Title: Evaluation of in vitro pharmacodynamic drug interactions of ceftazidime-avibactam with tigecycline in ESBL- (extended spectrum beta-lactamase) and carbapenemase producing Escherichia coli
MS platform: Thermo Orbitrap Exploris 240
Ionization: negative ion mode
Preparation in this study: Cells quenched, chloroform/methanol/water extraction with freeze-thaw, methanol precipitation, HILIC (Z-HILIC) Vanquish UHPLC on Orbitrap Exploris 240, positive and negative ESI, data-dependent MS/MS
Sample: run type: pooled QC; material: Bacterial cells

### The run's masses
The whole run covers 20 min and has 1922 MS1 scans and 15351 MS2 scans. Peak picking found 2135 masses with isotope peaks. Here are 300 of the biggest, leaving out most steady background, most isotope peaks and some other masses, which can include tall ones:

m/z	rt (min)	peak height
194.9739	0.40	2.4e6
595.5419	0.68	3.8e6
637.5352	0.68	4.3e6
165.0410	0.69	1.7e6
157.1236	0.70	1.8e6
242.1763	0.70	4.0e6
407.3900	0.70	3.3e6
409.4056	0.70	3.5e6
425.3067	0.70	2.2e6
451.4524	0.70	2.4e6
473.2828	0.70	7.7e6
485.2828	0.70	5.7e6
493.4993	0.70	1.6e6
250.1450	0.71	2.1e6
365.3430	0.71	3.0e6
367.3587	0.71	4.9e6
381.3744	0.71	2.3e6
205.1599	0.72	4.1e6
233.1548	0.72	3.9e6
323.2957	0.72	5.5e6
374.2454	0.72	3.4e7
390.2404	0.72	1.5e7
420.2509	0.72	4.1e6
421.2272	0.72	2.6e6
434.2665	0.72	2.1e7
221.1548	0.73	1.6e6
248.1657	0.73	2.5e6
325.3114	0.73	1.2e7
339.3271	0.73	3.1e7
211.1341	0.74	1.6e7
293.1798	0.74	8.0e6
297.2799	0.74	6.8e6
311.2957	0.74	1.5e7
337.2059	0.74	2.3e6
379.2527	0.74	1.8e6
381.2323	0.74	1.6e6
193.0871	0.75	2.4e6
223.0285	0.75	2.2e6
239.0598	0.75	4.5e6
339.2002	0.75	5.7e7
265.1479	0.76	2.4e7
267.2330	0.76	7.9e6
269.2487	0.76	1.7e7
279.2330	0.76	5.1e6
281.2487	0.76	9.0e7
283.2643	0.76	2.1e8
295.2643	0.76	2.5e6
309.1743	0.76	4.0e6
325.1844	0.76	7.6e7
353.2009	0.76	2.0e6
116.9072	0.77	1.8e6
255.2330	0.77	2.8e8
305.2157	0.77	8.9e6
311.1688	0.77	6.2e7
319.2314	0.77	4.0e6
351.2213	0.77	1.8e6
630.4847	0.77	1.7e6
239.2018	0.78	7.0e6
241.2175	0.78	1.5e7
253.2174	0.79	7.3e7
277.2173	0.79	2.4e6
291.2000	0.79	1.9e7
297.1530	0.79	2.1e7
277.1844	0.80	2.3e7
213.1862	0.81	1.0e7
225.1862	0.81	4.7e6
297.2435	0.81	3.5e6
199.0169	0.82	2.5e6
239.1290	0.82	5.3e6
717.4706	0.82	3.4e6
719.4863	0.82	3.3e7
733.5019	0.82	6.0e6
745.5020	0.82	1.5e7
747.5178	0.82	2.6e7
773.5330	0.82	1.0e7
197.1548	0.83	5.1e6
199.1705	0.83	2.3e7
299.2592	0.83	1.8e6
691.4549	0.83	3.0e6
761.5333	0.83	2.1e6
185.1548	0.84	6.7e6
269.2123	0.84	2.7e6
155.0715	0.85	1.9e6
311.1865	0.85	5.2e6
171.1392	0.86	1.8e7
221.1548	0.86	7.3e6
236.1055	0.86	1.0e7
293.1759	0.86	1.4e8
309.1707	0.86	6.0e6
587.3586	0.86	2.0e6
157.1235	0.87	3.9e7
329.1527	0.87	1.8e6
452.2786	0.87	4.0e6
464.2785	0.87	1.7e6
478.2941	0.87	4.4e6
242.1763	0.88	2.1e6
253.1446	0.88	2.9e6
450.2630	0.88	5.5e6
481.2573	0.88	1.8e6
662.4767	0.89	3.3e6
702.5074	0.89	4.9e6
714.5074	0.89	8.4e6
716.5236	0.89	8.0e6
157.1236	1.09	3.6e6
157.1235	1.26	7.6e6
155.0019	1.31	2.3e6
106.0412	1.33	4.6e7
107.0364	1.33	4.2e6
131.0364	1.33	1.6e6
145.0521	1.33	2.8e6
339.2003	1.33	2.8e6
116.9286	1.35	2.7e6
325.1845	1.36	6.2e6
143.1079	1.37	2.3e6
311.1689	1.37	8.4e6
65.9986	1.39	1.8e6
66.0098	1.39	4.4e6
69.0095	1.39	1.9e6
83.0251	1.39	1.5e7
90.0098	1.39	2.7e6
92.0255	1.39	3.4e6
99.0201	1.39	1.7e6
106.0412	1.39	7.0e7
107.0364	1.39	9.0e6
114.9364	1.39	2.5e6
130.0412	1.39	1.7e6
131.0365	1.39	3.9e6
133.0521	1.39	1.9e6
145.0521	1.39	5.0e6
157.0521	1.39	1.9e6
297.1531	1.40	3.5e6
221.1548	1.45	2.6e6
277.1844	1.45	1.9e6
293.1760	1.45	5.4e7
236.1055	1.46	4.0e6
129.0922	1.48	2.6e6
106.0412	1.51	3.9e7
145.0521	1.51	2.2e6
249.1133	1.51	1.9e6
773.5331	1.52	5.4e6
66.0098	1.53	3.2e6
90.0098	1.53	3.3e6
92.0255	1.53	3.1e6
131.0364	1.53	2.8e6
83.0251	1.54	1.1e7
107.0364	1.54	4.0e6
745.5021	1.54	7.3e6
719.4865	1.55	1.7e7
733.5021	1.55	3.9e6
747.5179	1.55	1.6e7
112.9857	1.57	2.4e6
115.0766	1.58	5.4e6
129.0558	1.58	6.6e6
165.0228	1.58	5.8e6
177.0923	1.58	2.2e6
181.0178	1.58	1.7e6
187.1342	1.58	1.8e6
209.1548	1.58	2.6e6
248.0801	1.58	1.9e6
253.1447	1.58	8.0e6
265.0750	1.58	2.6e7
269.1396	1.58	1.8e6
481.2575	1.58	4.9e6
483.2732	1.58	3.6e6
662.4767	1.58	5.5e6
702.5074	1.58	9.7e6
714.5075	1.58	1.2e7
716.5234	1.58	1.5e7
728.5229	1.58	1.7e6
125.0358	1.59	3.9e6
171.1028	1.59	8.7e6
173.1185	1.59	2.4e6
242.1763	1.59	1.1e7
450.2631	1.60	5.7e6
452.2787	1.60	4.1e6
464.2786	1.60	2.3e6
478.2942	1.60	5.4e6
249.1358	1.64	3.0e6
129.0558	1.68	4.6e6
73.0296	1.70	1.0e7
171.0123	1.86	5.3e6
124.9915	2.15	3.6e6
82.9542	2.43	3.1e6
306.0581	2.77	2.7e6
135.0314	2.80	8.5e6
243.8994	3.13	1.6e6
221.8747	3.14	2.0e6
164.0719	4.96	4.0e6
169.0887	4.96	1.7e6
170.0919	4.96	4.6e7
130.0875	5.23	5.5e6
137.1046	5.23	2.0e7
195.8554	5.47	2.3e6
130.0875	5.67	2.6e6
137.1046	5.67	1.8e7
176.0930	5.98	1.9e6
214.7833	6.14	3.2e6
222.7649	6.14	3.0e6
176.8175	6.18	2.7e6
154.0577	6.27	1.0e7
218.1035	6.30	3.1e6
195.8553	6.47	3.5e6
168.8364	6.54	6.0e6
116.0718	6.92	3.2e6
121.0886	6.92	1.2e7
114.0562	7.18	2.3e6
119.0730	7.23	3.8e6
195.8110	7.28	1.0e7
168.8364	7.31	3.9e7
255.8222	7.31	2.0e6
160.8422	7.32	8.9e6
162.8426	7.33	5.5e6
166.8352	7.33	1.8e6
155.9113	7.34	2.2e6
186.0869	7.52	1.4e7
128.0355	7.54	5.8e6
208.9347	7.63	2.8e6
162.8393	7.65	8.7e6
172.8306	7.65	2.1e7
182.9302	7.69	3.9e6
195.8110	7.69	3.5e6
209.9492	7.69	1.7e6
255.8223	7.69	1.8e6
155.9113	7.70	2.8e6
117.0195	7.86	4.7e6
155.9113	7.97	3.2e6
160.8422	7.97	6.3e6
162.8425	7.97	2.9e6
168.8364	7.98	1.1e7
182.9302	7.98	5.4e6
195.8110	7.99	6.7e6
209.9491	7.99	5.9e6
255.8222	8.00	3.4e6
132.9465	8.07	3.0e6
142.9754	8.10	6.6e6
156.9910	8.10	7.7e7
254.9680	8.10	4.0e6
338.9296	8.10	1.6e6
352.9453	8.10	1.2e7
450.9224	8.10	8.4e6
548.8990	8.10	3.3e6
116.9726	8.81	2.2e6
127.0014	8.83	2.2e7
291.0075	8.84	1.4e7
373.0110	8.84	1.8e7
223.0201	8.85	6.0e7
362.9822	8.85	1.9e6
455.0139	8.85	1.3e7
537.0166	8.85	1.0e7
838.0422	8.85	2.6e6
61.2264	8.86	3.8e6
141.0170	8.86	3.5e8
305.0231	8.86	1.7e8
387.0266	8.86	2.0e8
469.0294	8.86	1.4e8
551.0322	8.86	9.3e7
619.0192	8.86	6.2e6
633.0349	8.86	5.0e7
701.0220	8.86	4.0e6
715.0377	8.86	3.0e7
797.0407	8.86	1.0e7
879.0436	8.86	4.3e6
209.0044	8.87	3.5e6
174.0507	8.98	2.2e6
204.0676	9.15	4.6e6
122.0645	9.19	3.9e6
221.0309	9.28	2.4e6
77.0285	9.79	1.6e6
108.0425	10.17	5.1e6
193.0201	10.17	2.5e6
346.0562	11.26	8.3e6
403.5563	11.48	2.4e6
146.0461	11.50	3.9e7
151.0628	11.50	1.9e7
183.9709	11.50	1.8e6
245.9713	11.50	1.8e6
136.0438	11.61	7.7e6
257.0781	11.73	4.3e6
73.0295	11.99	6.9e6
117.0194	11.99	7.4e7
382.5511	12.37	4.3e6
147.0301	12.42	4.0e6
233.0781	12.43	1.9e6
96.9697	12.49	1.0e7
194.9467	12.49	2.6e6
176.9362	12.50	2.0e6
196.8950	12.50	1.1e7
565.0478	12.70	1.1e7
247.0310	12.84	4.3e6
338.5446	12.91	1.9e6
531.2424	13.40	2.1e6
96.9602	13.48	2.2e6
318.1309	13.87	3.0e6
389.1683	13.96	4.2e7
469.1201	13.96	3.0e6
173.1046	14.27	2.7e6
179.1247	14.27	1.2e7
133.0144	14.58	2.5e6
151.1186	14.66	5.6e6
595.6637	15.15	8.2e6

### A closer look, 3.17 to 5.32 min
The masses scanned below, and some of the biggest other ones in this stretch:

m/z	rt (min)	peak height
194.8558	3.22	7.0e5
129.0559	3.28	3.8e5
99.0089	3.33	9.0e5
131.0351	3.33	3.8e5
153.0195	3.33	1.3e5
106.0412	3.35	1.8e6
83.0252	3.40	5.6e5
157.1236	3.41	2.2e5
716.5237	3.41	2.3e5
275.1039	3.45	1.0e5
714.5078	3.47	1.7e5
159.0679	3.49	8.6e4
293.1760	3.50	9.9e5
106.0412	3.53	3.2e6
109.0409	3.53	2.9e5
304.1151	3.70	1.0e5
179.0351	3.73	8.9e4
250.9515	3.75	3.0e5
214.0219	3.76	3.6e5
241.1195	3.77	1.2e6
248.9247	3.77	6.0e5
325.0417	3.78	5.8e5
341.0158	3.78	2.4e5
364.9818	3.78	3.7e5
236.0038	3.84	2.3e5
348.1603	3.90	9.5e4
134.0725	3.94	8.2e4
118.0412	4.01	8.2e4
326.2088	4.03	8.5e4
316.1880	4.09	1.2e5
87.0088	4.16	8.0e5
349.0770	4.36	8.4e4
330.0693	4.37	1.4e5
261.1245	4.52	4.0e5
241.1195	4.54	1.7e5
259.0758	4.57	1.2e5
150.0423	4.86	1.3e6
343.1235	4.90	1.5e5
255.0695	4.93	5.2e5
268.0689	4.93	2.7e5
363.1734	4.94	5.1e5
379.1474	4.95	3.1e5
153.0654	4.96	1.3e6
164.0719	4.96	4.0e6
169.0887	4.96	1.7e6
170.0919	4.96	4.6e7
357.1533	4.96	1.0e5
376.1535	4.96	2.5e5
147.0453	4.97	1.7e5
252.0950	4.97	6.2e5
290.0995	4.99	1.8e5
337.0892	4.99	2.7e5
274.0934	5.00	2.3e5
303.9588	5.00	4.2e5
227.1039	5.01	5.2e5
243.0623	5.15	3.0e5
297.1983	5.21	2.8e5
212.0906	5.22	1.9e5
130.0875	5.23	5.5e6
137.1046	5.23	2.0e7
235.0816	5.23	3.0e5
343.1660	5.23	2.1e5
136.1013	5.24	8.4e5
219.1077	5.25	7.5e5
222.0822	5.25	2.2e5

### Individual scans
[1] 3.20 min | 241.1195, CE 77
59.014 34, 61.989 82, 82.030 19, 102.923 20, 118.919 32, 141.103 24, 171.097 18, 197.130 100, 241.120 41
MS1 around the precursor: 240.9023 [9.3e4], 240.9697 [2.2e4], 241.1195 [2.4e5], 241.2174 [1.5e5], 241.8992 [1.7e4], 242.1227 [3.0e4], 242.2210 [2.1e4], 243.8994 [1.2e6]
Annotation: Ion formula C11H17N2O4-; adduct and structure open. (p = 0.99).
Fragment ions: m/z 59.014 C2H3O2-; m/z 82.030 C4H4NO-; m/z 141.103 C7H13N2O-; m/z 197.130 C10H17N2O2-; m/z 241.120 C11H17N2O4- (precursor)

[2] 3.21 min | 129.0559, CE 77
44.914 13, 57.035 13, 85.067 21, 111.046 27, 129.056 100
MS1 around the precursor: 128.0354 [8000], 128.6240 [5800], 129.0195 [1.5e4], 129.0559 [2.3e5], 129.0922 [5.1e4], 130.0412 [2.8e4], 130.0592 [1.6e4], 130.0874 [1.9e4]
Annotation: C6H9O3-; most likely C6H10O3 as [M-H]-. No structure assigned. (p = 0.90).
Fragment ions: m/z 57.035 C3H5O-; m/z 85.067 C5H9O-; m/z 111.046 C6H7O2-; m/z 129.056 C6H9O3- (precursor)
Possible structures for C6H10O3 [M-H]- (probability): 4-keto-n-caproic acid, CCC(=O)CCC(=O)O 0.26; 6-Oxohexanoic acid, O=CCCCCC(=O)O 0.14; C=C(CO)CCC(=O)O (in silico) 0.03; something else 0.57

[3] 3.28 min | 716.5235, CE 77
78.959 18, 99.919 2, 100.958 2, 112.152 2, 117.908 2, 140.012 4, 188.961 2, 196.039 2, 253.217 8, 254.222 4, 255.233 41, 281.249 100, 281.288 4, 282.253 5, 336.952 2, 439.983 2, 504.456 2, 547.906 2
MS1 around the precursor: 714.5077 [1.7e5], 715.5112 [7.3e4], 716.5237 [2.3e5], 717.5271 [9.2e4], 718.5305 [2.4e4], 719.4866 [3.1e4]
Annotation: PE 16:0_18:1, C39H76NO8P, [M-H]-; phosphatidylethanolamine by its class-specific fragments. Chain lengths come from the fragments; sn-positions and double-bond positions are open.
Fragment ions: m/z 78.959 O3P-; m/z 253.217 C16H29O2-; m/z 255.233 C16H31O2-; m/z 281.249 C18H33O2-

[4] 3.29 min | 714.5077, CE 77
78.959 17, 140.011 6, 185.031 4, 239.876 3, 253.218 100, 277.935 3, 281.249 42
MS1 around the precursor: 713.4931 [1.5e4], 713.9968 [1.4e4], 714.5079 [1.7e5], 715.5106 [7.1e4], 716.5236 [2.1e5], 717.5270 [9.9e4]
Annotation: PE 16:1_18:1, C39H74NO8P, [M-H]-; phosphatidylethanolamine by its class-specific fragments.
Fragment ions: m/z 78.959 O3P-; m/z 140.011 C2H7NO4P-; m/z 253.218 C16H29O2-; m/z 281.249 C18H33O2-

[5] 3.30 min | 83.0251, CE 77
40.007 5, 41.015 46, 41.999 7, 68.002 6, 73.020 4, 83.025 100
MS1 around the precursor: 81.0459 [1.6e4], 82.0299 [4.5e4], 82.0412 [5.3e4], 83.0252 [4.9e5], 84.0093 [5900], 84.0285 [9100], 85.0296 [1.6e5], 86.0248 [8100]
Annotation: C3H3N2O-; most likely C3H4N2O as [M-H]-. No structure assigned. (p = 0.97).
Fragment ions: m/z 41.999 CNO-; m/z 68.002 C2N2O-•; m/z 83.025 C3H3N2O- (precursor)
Possible structures for C3H4N2O [M-H]- (probability): N-cyanoacetamide, CC(=O)NC#N 0.43; something else 0.57

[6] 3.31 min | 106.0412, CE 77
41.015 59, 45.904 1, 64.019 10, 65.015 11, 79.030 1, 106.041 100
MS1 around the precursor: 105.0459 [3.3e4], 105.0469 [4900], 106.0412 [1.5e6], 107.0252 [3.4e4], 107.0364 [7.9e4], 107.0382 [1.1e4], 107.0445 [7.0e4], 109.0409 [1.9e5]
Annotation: Ion formula C5H4N3-; adduct and structure open. (p = 1.00).
Fragment ions: m/z 64.019 C4H2N-; m/z 65.015 C3HN2-; m/z 106.041 C5H4N3- (precursor)

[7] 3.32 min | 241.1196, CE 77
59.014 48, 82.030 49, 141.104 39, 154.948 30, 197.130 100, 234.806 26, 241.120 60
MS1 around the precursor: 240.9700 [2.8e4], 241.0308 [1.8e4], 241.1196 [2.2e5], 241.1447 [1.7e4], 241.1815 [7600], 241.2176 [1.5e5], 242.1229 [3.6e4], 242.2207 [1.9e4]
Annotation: C11H17N2O4-; most likely C11H18N2O4 as [M-H]-. No structure assigned. (p = 0.94).
Fragment ions: m/z 59.014 C2H3O2-; m/z 82.030 C4H4NO-; m/z 141.104 C7H13N2O-; m/z 197.130 C10H17N2O2-; m/z 241.120 C11H17N2O4- (precursor)
Possible structures for C11H18N2O4 [M-H]- (probability): Pyroglutamylleucine, CC(C)CC(NC(=O)C1CCC(=O)N1)C(=O)O 0.18; PyroglutamylIsoleucine, CCC(C)C(NC(=O)C1CCC(=O)N1)C(=O)O 0.10; something else 0.72

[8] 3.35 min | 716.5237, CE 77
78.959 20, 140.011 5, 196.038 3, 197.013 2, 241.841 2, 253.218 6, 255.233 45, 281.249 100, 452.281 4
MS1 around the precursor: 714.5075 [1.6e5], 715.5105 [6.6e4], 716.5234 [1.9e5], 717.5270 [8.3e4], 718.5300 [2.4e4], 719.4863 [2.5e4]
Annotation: PE 16:0_18:1, C39H76NO8P, [M-H]-; phosphatidylethanolamine by its class-specific fragments. Chain lengths come from the fragments; sn-positions and double-bond positions are open.
Fragment ions: m/z 78.959 O3P-; m/z 140.011 C2H7NO4P-; m/z 253.218 C16H29O2-; m/z 255.233 C16H31O2-; m/z 281.249 C18H33O2-

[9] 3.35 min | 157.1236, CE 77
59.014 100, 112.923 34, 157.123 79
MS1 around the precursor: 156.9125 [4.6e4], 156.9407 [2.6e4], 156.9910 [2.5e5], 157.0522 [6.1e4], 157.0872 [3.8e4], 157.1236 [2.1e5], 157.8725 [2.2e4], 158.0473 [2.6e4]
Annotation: C9H17O2-; most likely C9H18O2 as [M-H]-. No structure assigned. (p = 0.98).
Fragment ions: m/z 59.014 C2H3O2-; m/z 157.123 C9H17O2- (precursor)
Possible structures for C9H18O2 [M-H]- (probability): 3-ethyl-3,4-dimethylpentanoic acid, CCC(C)(CC(=O)O)C(C)C 0.04; 3,5,5-trimethyl-hexanoic acid, CC(CC(=O)O)CC(C)(C)C 0.04; Heptyl acetate, CCCCCCCOC(C)=O 0.04; something else 0.88

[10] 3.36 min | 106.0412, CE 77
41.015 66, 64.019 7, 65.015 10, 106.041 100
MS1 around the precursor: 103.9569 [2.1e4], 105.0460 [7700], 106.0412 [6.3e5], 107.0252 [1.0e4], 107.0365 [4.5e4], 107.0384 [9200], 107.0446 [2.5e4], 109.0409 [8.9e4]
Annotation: C5H4N3-; most likely C5H5N3 as [M-H]-. No structure assigned. (p = 0.90).
Fragment ions: m/z 64.019 C4H2N-; m/z 65.015 C3HN2-; m/z 106.041 C5H4N3- (precursor)
Possible structures for C5H5N3 [M-H]- (probability): 5-ethynyl-1H-imidazol-2-amine, C#Cc1cnc(N)[nH]1 0.11; CC(CC#N)=NC#N (in silico) 0.04; something else 0.85

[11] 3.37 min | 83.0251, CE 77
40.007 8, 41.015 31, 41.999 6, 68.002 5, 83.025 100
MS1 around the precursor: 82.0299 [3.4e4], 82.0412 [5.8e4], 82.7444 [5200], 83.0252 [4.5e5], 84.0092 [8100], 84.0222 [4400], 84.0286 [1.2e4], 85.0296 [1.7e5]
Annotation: C3H3N2O-; most likely C3H4N2O as [M-H]-. No structure assigned. (p = 0.98).
Fragment ions: m/z 41.999 CNO-; m/z 68.002 C2N2O-•; m/z 83.025 C3H3N2O- (precursor)
Possible structures for C3H4N2O [M-H]- (probability): N-cyanoacetamide, CC(=O)NC#N 0.43; something else 0.57

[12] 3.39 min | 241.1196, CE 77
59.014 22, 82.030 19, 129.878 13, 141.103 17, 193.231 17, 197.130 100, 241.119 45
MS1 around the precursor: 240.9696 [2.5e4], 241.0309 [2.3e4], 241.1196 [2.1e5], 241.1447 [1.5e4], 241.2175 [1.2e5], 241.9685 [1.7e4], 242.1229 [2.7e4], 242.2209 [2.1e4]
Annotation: C11H17N2O4-; most likely C11H18N2O4 as [M-H]-. No structure assigned. (p = 0.95).
Fragment ions: m/z 59.014 C2H3O2-; m/z 82.030 C4H4NO-; m/z 141.103 C7H13N2O-; m/z 197.130 C10H17N2O2-; m/z 241.119 C11H17N2O4- (precursor)
Possible structures for C11H18N2O4 [M-H]- (probability): Pyroglutamylleucine, CC(C)CC(NC(=O)C1CCC(=O)N1)C(=O)O 0.18; PyroglutamylIsoleucine, CCC(C)C(NC(=O)C1CCC(=O)N1)C(=O)O 0.10; something else 0.72

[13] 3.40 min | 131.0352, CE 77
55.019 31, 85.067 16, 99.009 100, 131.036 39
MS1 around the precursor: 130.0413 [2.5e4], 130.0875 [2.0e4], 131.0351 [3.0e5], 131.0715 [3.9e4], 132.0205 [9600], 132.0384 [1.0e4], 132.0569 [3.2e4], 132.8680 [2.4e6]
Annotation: Ion formula C5H7O4-; adduct and structure open. (p = 1.00).
Fragment ions: m/z 55.019 C3H3O-; m/z 99.009 C4H3O3-; m/z 131.036 C5H7O4- (precursor)

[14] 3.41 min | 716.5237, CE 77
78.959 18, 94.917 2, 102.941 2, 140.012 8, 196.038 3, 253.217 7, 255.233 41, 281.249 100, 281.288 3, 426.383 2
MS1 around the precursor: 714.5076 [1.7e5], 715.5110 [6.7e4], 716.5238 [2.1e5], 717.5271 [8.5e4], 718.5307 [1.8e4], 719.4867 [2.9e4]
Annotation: [M-H]- of PE 16:0_18:1, C39H76NO8P (rule-based lipid annotation).
Fragment ions: m/z 78.959 O3P-; m/z 140.012 C2H7NO4P-; m/z 253.217 C16H29O2-; m/z 255.233 C16H31O2-; m/z 281.249 C18H33O2-

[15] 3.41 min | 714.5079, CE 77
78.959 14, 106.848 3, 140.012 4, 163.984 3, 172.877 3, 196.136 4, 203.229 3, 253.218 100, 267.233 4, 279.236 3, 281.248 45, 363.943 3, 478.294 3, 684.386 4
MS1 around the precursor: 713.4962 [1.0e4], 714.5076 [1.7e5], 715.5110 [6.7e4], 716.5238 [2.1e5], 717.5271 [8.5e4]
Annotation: Level 3: PE 16:1_18:1 | C39H74NO8P | [M-H]-. Chain lengths come from the fragments; sn-positions and double-bond positions are open.
Fragment ions: m/z 78.959 O3P-; m/z 140.012 C2H7NO4P-; m/z 253.218 C16H29O2-; m/z 267.233 C17H31O2-; m/z 281.248 C18H33O2-

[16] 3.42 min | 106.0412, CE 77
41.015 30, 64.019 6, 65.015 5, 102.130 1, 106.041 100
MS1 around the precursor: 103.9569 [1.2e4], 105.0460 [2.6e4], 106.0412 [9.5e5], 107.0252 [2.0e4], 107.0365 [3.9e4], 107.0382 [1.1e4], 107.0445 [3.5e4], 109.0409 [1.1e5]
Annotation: C5H4N3-; most likely C5H5N3 as [M-H]-. No structure assigned. (p = 0.90).
Fragment ions: m/z 64.019 C4H2N-; m/z 65.015 C3HN2-; m/z 106.041 C5H4N3- (precursor)
Possible structures for C5H5N3 [M-H]- (probability): 5-ethynyl-1H-imidazol-2-amine, C#Cc1cnc(N)[nH]1 0.11; CC(CC#N)=NC#N (in silico) 0.04; something else 0.85

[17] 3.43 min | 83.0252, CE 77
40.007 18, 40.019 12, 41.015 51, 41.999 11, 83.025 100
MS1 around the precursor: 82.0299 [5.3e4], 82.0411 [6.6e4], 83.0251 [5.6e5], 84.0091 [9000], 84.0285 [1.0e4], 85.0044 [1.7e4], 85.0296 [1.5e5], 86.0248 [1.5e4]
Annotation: Ion formula C3H3N2O-; adduct and structure open. (p = 1.00).
Fragment ions: m/z 40.019 C2H2N-; m/z 41.999 CNO-; m/z 83.025 C3H3N2O- (precursor)

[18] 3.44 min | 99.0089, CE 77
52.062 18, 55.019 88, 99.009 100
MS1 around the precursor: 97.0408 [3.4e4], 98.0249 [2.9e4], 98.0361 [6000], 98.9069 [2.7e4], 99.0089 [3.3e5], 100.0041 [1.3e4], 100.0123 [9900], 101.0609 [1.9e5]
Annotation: C4H3O3-; most likely C4H4O3 as [M-H]-. No structure assigned. (p = 0.94).
Fragment ions: m/z 55.019 C3H3O-; m/z 99.009 C4H3O3- (precursor)
Possible structures for C4H4O3 [M-H]- (probability): Succinic anhydride, O=C1CCC(=O)O1 0.15; something else 0.85

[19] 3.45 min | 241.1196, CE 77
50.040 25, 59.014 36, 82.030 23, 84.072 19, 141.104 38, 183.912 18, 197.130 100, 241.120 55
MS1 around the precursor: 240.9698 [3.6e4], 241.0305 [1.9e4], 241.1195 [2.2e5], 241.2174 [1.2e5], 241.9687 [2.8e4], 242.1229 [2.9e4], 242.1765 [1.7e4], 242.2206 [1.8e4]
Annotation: C11H17N2O4-; most likely C11H18N2O4 as [M-H]-. No structure assigned. (p = 0.93).
Fragment ions: m/z 59.014 C2H3O2-; m/z 82.030 C4H4NO-; m/z 141.104 C7H13N2O-; m/z 197.130 C10H17N2O2-; m/z 241.120 C11H17N2O4- (precursor)
Possible structures for C11H18N2O4 [M-H]- (probability): Pyroglutamylleucine, CC(C)CC(NC(=O)C1CCC(=O)N1)C(=O)O 0.18; PyroglutamylIsoleucine, CCC(C)C(NC(=O)C1CCC(=O)N1)C(=O)O 0.10; something else 0.72

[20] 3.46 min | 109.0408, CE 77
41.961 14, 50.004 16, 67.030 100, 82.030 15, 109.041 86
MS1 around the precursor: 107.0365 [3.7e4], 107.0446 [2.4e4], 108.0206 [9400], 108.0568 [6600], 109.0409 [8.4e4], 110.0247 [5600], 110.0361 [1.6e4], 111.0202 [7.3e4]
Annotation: C5H5N2O-; most likely C5H6N2O as [M-H]-. No structure assigned. (p = 0.98).
Fragment ions: m/z 50.004 C3N-; m/z 67.030 C3H3N2-; m/z 82.030 C4H4NO-; m/z 109.041 C5H5N2O- (precursor)
Possible structures for C5H6N2O [M-H]- (probability): N-[(Z)-2-cyanoethenyl]acetamide, CC(=O)NC=CC#N 0.36; N-(1-cyanoethenyl)acetamide, C=C(C#N)NC(C)=O 0.12; 1-Acetylimidazole, CC(=O)n1ccnc1 0.04; something else 0.48

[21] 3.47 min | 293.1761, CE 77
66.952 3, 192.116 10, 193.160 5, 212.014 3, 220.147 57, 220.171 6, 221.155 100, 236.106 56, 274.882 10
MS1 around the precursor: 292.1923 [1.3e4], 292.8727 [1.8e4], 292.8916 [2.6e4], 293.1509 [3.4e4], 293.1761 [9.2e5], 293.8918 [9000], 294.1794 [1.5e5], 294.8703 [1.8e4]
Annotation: Ion C17H25O4-; neutral C15H22O2, RDBE 5; structure open.
Fragment ions: m/z 192.116 C12H16O2-•; m/z 193.160 C13H21O-; m/z 220.147 C14H20O2-•; m/z 221.155 C14H21O2-; m/z 236.106 C13H16O4-•

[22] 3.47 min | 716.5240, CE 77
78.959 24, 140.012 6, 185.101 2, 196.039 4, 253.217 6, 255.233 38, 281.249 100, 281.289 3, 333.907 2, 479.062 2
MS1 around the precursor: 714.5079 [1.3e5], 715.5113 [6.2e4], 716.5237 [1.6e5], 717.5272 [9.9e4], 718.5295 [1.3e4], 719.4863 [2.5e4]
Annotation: phosphatidylethanolamine; PE 16:0_18:1; C39H76NO8P; [M-H]-. Double-bond positions are not determined.
Fragment ions: m/z 78.959 O3P-; m/z 140.012 C2H7NO4P-; m/z 196.039 C5H11NO5P-; m/z 253.217 C16H29O2-; m/z 255.233 C16H31O2-; m/z 281.249 C18H33O2-

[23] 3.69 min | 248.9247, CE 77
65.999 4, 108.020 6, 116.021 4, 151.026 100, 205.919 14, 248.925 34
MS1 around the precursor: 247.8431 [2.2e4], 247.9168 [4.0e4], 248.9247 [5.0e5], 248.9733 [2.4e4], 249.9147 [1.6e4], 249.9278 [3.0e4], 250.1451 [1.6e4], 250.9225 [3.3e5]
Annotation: Mass differences fit HNCO to 205.919.

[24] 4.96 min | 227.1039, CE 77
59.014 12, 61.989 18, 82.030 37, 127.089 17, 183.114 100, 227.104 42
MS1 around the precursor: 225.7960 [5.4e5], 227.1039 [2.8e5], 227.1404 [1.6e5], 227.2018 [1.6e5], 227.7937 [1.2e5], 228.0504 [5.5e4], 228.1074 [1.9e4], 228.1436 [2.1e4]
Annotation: Ion formula C10H15N2O4-; adduct and structure open. (p = 0.99).
Fragment ions: m/z 59.014 C2H3O2-; m/z 82.030 C4H4NO-; m/z 183.114 C9H15N2O2-; m/z 227.104 C10H15N2O4- (precursor)

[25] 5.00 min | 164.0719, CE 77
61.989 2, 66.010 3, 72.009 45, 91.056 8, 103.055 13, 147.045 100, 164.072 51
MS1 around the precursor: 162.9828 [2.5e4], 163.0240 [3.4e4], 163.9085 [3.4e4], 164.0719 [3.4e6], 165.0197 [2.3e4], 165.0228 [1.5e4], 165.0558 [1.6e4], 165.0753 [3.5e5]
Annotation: [M-H]- of C9H11NO2: Phenylalanine, NC(Cc1ccccc1)C(=O)O. (p = 0.97). Likely class: Carboxylic acids and derivatives.
Fragment ions: m/z 72.009 C2H2NO2-; m/z 91.056 C7H7-; m/z 103.055 C8H7-; m/z 147.045 C9H7O2-; m/z 164.072 C9H10NO2- (precursor)
Possible structures for C9H11NO2 [M-H]- (probability): Phenylalanine, NC(Cc1ccccc1)C(=O)O 0.97; something else 0.03

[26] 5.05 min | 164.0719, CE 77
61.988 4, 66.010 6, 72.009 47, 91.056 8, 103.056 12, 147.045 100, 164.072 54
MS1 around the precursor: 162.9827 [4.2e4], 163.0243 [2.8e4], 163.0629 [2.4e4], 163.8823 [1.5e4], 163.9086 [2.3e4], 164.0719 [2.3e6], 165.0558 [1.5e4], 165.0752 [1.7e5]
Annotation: [M-H]- of C9H11NO2: Phenylalanine, NC(Cc1ccccc1)C(=O)O. (p = 0.97).
Fragment ions: m/z 72.009 C2H2NO2-; m/z 91.056 C7H7-; m/z 103.056 C8H7-; m/z 147.045 C9H7O2-; m/z 164.072 C9H10NO2- (precursor)
Possible structures for C9H11NO2 [M-H]- (probability): Phenylalanine, NC(Cc1ccccc1)C(=O)O 0.97; something else 0.03

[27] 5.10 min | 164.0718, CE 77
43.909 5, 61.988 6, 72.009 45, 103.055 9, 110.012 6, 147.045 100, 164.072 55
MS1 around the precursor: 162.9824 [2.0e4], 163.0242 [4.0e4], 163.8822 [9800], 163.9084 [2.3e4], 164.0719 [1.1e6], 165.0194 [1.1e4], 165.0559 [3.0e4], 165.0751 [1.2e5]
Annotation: [M-H]- of C9H11NO2: Phenylalanine, NC(Cc1ccccc1)C(=O)O. (p = 0.96).
Fragment ions: m/z 72.009 C2H2NO2-; m/z 103.055 C8H7-; m/z 147.045 C9H7O2-; m/z 164.072 C9H10NO2- (precursor)
Possible structures for C9H11NO2 [M-H]- (probability): Phenylalanine, NC(Cc1ccccc1)C(=O)O 0.96; something else 0.04

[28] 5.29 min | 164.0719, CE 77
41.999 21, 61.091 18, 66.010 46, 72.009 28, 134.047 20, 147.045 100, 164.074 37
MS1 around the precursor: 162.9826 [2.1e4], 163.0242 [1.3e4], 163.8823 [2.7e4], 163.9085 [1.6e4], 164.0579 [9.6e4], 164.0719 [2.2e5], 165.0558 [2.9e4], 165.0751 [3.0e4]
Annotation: [M-H]- of C9H11NO2: Phenylalanine, NC(Cc1ccccc1)C(=O)O. (p = 0.93). Likely class: Carboxylic acids and derivatives.
Fragment ions: m/z 41.999 CNO-; m/z 72.009 C2H2NO2-; m/z 147.045 C9H7O2-
Possible structures for C9H11NO2 [M-H]- (probability): Phenylalanine, NC(Cc1ccccc1)C(=O)O 0.93; something else 0.07

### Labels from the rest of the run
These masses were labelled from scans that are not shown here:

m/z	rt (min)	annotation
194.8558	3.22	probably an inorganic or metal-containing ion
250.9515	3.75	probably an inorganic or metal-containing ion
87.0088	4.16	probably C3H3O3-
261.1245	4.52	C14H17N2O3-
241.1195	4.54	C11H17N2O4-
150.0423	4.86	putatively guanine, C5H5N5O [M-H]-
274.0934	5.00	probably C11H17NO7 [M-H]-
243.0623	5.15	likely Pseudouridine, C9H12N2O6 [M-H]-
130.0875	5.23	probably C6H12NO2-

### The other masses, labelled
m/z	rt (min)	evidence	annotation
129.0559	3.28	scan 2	probably C6H10O3 [M-H]-
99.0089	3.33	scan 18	probably C4H4O3 [M-H]-
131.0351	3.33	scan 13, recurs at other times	C5H7O4- (perhaps background, or a peak's tail)
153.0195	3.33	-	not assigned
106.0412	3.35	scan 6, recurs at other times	C5H4N3- (perhaps background, or a peak's tail)
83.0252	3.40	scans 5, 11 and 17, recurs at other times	probably C3H4N2O [M-H]- (perhaps background, or a peak's tail)
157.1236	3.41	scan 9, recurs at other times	probably C9H18O2 [M-H]- (perhaps background, or a peak's tail)
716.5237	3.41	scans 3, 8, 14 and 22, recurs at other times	PE 16:0_18:1, C39H76NO8P [M-H]- (perhaps background, or a peak's tail)
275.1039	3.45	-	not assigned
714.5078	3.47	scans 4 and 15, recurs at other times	PE 16:1_18:1, C39H74NO8P [M-H]- (perhaps background, or a peak's tail)
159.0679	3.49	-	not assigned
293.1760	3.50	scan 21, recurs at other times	C17H25O4- (perhaps background, or a peak's tail)
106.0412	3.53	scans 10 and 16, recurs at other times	probably C5H5N3 [M-H]- (perhaps background, or a peak's tail)
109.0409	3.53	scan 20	probably C5H6N2O [M-H]-
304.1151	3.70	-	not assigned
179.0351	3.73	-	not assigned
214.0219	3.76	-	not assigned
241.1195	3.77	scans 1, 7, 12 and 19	probably C11H18N2O4 [M-H]-
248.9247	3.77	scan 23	not assigned
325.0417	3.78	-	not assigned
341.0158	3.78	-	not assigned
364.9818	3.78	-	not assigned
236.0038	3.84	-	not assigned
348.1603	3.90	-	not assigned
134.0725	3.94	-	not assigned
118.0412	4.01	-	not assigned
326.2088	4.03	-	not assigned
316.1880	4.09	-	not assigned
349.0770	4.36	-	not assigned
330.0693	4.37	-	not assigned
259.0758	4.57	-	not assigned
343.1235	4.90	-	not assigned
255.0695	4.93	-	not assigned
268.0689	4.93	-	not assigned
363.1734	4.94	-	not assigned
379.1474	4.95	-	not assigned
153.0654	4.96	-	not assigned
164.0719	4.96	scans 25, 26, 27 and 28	Phenylalanine, C9H11NO2 [M-H]-
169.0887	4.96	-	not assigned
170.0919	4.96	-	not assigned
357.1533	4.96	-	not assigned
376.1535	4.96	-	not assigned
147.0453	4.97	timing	probably an in-source fragment of the molecule that gives 164.0719 (Phenylalanine)
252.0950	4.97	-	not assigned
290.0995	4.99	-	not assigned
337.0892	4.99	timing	probably [M+NO3]- of the molecule that gives 274.0934 (C11H17NO7)
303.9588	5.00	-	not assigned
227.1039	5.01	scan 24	C10H15N2O4-
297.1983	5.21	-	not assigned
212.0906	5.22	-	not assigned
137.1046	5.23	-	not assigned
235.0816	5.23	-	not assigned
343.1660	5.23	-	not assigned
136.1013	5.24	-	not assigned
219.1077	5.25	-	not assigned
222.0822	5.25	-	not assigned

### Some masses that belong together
- At 4.96 min, 2 masses probably come from one molecule, Phenylalanine (C9H11NO2): 164.0719 [M-H]- and 147.0453 fragment.
- At 5.00 min, 2 masses probably come from one molecule, C11H17NO7: 274.0934 [M-H]- and 337.0892 [M+NO3]-.